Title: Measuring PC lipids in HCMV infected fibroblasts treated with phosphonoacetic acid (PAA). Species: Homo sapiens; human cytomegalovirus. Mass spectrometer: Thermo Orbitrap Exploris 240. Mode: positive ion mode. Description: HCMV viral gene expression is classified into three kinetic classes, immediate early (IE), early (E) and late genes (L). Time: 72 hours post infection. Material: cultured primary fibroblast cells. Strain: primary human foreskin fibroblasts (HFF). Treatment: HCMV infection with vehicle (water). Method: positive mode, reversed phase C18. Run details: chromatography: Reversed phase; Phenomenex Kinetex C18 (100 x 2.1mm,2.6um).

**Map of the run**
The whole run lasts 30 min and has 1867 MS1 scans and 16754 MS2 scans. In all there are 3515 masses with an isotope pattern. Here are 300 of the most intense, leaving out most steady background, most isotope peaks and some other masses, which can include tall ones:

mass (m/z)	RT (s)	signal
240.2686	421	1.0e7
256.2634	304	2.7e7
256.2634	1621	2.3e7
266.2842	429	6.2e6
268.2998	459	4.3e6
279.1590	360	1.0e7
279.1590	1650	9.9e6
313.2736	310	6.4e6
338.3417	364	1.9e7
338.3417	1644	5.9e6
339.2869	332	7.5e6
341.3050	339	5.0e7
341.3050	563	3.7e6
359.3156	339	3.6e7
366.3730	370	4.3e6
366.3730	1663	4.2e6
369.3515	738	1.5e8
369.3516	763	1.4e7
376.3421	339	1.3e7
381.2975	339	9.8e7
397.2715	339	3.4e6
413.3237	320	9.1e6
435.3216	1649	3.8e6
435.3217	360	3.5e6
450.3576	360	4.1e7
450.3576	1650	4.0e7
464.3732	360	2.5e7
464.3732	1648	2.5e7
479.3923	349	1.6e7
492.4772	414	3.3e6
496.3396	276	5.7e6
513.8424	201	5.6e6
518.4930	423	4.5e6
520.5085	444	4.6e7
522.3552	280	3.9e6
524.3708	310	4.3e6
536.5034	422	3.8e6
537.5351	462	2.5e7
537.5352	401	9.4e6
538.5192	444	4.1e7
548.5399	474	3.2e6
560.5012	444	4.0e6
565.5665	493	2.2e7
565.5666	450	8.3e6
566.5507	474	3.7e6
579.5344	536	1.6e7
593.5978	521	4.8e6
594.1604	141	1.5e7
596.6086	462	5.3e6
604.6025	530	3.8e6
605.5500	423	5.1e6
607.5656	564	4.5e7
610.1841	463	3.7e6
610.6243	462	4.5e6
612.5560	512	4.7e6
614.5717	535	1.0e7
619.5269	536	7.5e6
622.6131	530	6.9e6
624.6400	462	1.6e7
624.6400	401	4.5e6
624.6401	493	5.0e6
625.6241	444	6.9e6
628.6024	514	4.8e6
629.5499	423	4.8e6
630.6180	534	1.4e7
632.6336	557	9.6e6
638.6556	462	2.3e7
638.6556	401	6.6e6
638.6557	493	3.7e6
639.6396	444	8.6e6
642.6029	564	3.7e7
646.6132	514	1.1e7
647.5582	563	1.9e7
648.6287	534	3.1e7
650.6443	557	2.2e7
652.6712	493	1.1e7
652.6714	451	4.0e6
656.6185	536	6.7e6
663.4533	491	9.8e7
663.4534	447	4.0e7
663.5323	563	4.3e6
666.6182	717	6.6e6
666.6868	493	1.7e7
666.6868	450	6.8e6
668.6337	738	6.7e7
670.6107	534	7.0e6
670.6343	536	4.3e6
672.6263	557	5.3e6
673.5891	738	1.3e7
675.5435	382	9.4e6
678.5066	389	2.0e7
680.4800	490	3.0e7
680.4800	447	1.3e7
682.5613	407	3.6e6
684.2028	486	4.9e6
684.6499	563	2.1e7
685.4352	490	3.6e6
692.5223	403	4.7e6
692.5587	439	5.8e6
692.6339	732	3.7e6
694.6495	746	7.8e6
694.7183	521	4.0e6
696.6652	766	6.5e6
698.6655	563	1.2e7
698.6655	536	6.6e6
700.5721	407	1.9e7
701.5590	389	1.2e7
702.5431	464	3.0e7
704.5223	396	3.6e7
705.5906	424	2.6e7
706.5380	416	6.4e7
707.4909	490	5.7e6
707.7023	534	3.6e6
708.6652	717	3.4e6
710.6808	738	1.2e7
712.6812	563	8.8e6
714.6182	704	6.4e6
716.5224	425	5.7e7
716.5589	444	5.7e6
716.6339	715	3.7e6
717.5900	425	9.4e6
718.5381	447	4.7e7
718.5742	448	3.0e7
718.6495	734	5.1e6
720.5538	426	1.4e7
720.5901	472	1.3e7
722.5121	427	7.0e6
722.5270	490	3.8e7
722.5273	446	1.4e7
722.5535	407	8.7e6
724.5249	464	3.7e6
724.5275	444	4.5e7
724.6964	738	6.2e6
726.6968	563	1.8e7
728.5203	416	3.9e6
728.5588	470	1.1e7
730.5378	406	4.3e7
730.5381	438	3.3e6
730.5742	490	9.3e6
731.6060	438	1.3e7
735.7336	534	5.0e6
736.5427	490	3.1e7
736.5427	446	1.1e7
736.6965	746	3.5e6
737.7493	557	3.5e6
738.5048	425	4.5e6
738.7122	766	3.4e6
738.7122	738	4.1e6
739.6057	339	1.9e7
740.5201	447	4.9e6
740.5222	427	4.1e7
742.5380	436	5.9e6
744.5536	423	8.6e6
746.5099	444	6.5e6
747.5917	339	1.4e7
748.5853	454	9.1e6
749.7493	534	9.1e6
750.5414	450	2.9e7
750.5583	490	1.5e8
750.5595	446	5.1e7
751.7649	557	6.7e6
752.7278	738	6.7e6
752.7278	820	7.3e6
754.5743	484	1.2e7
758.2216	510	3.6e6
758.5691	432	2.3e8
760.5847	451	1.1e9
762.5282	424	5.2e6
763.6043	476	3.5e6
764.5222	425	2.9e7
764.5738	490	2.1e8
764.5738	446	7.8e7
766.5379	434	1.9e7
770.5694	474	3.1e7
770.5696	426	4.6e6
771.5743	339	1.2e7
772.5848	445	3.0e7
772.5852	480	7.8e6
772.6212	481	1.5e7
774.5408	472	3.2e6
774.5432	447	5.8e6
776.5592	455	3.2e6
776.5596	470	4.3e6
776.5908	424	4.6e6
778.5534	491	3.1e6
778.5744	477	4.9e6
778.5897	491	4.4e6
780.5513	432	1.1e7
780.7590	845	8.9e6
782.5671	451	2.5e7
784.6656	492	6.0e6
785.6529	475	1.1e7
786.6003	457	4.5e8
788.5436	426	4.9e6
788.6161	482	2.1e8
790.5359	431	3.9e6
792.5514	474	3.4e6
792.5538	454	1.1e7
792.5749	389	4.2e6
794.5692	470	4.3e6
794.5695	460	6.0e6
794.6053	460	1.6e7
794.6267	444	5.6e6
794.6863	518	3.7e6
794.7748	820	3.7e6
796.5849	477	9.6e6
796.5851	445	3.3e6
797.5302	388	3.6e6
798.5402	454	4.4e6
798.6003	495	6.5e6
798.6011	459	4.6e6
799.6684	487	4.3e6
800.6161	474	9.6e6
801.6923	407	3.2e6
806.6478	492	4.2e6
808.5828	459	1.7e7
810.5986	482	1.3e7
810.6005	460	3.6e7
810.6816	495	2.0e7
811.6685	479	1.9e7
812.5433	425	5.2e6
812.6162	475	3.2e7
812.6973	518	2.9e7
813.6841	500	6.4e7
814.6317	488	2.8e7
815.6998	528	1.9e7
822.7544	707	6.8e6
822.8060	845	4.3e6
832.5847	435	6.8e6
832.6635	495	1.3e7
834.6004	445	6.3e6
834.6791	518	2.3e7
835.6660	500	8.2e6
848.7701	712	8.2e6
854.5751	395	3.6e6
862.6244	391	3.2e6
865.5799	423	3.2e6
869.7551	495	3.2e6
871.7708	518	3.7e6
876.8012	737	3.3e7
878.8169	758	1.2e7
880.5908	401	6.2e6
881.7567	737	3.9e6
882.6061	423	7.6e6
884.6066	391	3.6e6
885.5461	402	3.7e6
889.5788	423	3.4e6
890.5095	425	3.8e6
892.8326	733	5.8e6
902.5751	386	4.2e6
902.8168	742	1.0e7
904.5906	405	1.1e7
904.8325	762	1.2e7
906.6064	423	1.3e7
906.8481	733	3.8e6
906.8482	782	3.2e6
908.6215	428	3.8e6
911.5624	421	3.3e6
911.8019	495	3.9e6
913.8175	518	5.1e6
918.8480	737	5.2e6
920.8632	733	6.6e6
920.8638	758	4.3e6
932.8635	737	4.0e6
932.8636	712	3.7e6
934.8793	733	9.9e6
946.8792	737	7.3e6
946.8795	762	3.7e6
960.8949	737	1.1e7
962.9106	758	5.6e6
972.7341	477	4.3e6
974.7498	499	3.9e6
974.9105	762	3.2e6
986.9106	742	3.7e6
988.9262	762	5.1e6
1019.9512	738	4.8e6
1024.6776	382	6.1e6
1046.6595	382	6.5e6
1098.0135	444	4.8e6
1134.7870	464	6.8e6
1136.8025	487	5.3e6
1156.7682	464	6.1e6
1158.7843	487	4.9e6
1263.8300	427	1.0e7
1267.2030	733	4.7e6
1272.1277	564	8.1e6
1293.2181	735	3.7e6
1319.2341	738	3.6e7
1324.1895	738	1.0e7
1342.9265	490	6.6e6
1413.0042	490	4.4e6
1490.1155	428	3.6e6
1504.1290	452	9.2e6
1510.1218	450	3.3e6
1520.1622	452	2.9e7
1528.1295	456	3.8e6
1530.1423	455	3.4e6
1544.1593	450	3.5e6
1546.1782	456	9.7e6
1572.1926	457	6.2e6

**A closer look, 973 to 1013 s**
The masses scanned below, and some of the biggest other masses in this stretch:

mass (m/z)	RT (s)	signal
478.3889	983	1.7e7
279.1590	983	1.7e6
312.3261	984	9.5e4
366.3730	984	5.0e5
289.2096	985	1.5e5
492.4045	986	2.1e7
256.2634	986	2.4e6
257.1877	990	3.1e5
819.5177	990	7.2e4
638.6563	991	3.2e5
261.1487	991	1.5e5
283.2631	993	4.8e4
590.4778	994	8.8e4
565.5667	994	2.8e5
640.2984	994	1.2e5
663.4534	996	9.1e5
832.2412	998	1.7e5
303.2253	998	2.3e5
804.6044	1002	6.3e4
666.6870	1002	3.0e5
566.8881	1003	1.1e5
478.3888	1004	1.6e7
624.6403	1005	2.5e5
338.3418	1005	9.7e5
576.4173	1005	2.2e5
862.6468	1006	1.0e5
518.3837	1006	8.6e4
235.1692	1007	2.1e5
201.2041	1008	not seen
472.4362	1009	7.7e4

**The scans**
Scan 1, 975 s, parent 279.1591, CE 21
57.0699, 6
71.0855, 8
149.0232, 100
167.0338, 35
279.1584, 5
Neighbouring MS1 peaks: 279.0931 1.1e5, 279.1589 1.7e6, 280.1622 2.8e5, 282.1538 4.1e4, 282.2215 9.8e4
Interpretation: Assigned product ions: 167.0338 C8H7O4+, 149.0232 C8H5O3+. Tentatively MEHP, CCCCC(CC)COC(=O)c1ccccc1C(=O)O (C16H22O4, [M+H]+).
Possible structures for C16H22O4 [M+H]+ (probability):
  67% MEHP, CCCCC(CC)COC(=O)c1ccccc1C(=O)O
  4% Octyl hydrogen phthalate, CCCCCCCCOC(=O)c1ccccc1C(=O)O
  29% other

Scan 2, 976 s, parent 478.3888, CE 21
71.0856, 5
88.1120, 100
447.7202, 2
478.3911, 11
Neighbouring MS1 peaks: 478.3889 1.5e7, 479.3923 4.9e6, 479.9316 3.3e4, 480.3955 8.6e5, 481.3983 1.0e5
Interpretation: Peaks explained: 88.1120 C5H14N+, 71.0856 C5H11+. Best ion formula, uncertain: C29H52NO4+.

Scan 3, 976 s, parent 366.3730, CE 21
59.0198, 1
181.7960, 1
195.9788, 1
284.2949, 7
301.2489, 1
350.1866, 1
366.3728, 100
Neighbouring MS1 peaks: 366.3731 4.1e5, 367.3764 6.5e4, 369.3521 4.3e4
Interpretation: Best ion formula, uncertain: C24H48NO+.
Possible structures for C24H47NO [M+H]+ (probability):
  12% N-cyclohexyloctadecanamide, CCCCCCCCCCCCCCCCCC(=O)NC1CCCCC1
  88% other

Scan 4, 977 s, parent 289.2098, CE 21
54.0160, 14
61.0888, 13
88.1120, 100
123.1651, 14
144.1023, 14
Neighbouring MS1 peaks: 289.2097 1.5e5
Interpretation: No confident match or formula.

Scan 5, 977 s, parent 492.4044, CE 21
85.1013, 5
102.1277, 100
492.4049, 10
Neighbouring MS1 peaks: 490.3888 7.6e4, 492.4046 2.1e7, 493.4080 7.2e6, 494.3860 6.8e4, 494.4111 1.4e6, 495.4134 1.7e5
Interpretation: Best ion formula, uncertain: C30H54NO4+. A better scan would help confirm this.

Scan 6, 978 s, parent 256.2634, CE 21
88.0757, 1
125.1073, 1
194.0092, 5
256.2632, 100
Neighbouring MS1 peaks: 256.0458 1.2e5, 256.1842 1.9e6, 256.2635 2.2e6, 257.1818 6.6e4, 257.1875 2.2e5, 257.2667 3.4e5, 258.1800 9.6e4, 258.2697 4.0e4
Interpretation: Composition C16H34NO+; not identified further. May be an in-source fragment.

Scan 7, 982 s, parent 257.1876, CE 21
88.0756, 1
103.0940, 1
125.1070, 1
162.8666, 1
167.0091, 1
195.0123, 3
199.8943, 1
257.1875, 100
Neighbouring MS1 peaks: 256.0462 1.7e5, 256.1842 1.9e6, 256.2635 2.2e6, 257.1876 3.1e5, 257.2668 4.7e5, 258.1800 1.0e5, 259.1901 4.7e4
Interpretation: No annotation. The spectrum may be mixed.

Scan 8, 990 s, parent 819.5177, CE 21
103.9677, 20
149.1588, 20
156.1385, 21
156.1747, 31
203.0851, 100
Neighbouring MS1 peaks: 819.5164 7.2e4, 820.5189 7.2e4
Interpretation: Not annotated.

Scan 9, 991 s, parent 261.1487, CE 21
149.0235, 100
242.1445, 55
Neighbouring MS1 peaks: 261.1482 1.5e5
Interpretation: Composition C16H21O3+; not identified further. Another ion of the same compound would help confirm this.

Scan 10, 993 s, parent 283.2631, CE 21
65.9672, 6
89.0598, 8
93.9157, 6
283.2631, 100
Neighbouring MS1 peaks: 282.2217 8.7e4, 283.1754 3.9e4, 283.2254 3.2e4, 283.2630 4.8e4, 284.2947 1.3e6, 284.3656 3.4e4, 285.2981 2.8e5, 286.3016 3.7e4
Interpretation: Composition C18H35O2+; not identified further. A better scan would help confirm this. The spectrum may be mixed.

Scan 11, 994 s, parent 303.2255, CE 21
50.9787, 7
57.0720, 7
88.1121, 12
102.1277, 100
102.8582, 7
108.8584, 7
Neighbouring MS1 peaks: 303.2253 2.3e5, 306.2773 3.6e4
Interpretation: Unknown.

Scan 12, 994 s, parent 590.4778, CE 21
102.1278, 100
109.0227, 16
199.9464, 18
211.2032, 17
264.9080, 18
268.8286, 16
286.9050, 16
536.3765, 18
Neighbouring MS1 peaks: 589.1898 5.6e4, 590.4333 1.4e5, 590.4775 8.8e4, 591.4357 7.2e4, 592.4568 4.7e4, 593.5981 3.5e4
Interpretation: Best ion formula, uncertain: C36H64NO5+. A better scan would help confirm this. Much of the strong signal is not assigned to this ion. The spectrum may be mixed.

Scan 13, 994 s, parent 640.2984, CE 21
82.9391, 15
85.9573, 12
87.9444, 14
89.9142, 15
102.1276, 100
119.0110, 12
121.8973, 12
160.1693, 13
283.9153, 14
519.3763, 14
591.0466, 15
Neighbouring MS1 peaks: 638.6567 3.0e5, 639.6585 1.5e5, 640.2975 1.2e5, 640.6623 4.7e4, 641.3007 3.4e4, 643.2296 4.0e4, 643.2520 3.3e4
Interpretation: Not annotated. The spectrum may be mixed.

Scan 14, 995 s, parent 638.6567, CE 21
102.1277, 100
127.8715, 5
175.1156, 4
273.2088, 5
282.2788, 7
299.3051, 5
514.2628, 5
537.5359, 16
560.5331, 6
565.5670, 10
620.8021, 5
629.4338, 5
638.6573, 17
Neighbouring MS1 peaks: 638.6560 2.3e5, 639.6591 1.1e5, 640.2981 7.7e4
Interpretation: Ranked ion formulas (unconfirmed): C40H84N3O2+, score 0.23.

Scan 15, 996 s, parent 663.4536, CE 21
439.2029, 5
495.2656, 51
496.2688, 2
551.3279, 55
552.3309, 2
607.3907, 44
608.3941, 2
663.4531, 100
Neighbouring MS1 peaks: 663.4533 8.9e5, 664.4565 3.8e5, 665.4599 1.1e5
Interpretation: Precursor loses C4H8 to 607.3907. Likely Tris(2,4-di-tert-butylphenyl)phosphate, CC(C)(C)c1ccc(OP(=O)(Oc2ccc(C(C)(C)C)cc2C(C)(C)C)Oc2ccc(C(C)(C)C)cc2C(C)(C)C)c(C(C)(C)C)c1 (C42H63O4P, [M+H]+). Class: Organic phosphoric acids and derivatives.
Possible structures for C42H63O4P [M+H]+ (probability):
  81% Tris(2,4-di-tert-butylphenyl)phosphate, CC(C)(C)c1ccc(OP(=O)(Oc2ccc(C(C)(C)C)cc2C(C)(C)C)Oc2ccc(C(C)(C)C)cc2C(C)(C)C)c(C(C)(C)C)c1
  19% other

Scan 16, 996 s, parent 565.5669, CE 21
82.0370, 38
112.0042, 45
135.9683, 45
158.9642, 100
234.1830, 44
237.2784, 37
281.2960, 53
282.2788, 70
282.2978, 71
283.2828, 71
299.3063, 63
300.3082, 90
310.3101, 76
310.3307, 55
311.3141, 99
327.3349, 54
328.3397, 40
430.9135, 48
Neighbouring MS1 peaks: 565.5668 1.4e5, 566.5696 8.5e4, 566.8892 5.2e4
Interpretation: Peaks explained: 310.3101 C20H40NO+, 299.3063 C18H39N2O+, 282.2788 C18H36NO+, 281.2960 C18H37N2+. Ion C36H73N2O2+, likely [M+H]+ of C36H72N2O2; structure open. Much of the strong signal is not assigned to this ion.

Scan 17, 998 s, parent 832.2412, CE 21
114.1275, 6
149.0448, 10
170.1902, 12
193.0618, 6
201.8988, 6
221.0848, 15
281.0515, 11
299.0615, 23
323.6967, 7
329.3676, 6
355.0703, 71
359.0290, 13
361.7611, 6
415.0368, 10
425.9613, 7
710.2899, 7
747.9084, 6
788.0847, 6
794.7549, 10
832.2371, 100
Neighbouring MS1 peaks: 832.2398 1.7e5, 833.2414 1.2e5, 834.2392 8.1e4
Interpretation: No confident match or formula.

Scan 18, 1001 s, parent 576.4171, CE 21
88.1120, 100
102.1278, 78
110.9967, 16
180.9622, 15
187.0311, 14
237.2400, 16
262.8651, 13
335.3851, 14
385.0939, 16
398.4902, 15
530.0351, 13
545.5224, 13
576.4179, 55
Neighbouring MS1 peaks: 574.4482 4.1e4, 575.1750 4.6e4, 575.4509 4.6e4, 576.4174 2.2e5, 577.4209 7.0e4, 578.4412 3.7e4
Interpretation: Unassigned.

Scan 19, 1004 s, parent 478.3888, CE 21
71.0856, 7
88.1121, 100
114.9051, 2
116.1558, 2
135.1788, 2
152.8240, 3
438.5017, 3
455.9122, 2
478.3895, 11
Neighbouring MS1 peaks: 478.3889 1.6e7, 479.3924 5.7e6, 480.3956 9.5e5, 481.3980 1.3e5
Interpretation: Assigned ions: 88.1121 C5H14N+, 71.0856 C5H11+. Best ion formula, uncertain: C29H52NO4+.

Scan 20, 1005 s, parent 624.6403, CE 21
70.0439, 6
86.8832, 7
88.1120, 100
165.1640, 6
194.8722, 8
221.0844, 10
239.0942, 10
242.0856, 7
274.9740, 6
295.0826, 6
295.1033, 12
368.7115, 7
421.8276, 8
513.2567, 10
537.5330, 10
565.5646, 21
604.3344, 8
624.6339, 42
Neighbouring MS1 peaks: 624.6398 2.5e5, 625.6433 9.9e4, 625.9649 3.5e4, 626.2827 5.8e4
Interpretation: No confident match or formula.

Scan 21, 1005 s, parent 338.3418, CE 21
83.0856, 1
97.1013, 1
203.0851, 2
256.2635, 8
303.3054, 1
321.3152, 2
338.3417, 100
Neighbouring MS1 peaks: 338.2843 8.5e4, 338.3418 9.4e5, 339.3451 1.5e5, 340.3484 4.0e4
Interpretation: Precursor loses NH3 to 321.3152, H2O + NH3 to 303.3054. Fragments: 321.3152 C22H41O+, 303.3054 C22H39+, 256.2635 C16H34NO+, 83.0856 C6H11+. Ion C22H44NO+, likely [M+H]+ of C22H43NO; structure open.
Possible structures for C22H43NO [M+H]+ (probability):
  11% N-cyclohexylhexadecanamide, CCCCCCCCCCCCCCCC(=O)NC1CCCCC1
  89% other

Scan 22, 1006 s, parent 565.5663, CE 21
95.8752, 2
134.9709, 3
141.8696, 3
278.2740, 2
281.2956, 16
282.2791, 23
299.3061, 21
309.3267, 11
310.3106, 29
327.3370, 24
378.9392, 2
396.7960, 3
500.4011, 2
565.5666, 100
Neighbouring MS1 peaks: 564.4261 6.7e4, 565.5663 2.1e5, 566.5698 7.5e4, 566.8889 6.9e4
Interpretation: [M+H]+ of C36H72N2O2; probably N-[2-(hexadecanoylamino)ethyl]octadecanamide, CCCCCCCCCCCCCCCCCC(=O)NCCNC(=O)CCCCCCCCCCCCCCC or a near isomer.

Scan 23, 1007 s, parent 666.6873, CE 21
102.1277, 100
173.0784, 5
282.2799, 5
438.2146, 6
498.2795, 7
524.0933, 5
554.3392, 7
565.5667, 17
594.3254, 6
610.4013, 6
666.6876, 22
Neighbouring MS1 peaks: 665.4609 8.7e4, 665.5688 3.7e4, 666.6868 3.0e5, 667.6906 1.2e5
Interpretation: Ranked ion formulas (unconfirmed): C42H88N3O2+, score 0.18.

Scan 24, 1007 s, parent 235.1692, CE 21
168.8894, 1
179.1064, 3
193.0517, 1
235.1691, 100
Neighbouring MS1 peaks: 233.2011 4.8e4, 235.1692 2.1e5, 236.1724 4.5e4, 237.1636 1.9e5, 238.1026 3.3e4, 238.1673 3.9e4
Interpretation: Composition C15H23O2+; not identified further.

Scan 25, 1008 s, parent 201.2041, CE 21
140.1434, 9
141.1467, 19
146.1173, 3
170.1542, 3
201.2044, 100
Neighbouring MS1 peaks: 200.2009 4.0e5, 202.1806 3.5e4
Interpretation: Composition C12H26NO+; not identified further. What was isolated is the M+1 isotope of that ion.

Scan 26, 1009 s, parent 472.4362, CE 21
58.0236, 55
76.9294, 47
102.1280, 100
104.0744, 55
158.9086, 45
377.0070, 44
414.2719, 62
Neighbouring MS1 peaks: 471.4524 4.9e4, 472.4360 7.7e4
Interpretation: Best ion formula, uncertain: C28H58NO4+. Much of the strong signal is not assigned to this ion.

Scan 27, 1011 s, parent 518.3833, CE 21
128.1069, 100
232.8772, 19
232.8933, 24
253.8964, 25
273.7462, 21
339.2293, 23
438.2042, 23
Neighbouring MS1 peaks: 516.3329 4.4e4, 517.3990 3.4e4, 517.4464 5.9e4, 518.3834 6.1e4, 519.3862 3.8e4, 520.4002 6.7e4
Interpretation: Best ion formula, uncertain: C31H52NO5+. A better scan would help confirm this. Much of the strong signal is not assigned to this ion.

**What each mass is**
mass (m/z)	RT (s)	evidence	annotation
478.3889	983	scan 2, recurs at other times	tentatively C29H52NO4+ (perhaps background, or a peak's tail)
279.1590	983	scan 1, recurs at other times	tentatively MEHP, C16H22O4 [M+H]+, usually a lab contaminant (perhaps background, or a peak's tail)
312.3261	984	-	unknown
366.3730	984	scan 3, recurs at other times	tentatively C24H48NO+ (perhaps background, or a peak's tail)
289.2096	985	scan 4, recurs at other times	unknown (perhaps background, or a peak's tail)
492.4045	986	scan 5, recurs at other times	tentatively C30H54NO4+ (perhaps background, or a peak's tail)
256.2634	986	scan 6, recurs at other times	probably C16H34NO+ (perhaps background, or a peak's tail)
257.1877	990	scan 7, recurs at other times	unknown (perhaps background, or a peak's tail)
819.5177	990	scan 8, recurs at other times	unknown (perhaps background, or a peak's tail)
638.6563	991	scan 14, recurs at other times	unknown (perhaps background, or a peak's tail)
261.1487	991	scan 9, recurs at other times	probably C16H21O3+ (perhaps background, or a peak's tail)
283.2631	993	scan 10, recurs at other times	probably C18H35O2+ (the spectrum may be mixed) (perhaps background, or a peak's tail)
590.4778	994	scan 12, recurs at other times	tentatively C36H64NO5+ (the spectrum may be mixed) (perhaps background, or a peak's tail)
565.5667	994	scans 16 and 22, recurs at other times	likely N-[2-(hexadecanoylamino)ethyl]octadecanamide or an isomer, C36H72N2O2 [M+H]+, usually a lab contaminant (perhaps background, or a peak's tail)
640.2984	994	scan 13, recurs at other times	unknown (perhaps background, or a peak's tail)
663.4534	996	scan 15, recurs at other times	likely Tris(2,4-di-tert-butylphenyl)phosphate, C42H63O4P [M+H]+, usually a lab contaminant (perhaps background, or a peak's tail)
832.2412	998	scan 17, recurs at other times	unknown (perhaps background, or a peak's tail)
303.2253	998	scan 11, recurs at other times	unknown (perhaps background, or a peak's tail)
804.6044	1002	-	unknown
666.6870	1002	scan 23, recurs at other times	unknown (perhaps background, or a peak's tail)
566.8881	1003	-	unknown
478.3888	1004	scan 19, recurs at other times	tentatively C29H52NO4+ (perhaps background, or a peak's tail)
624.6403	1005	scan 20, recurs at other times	unknown (perhaps background, or a peak's tail)
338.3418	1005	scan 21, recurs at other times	probably C22H43NO [M+H]+ (perhaps background, or a peak's tail)
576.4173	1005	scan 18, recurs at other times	unknown (perhaps background, or a peak's tail)
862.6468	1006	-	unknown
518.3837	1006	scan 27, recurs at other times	tentatively C31H52NO5+ (the spectrum may be mixed) (perhaps background, or a peak's tail)
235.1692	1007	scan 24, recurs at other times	C15H23O2+ (perhaps background, or a peak's tail)
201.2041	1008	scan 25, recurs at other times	perhaps an isotope peak of C12H26NO+ (not in the survey scan, so doubtful) (perhaps background, or a peak's tail)
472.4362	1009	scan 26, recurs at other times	tentatively C28H58NO4+ (the spectrum may be mixed) (perhaps background, or a peak's tail)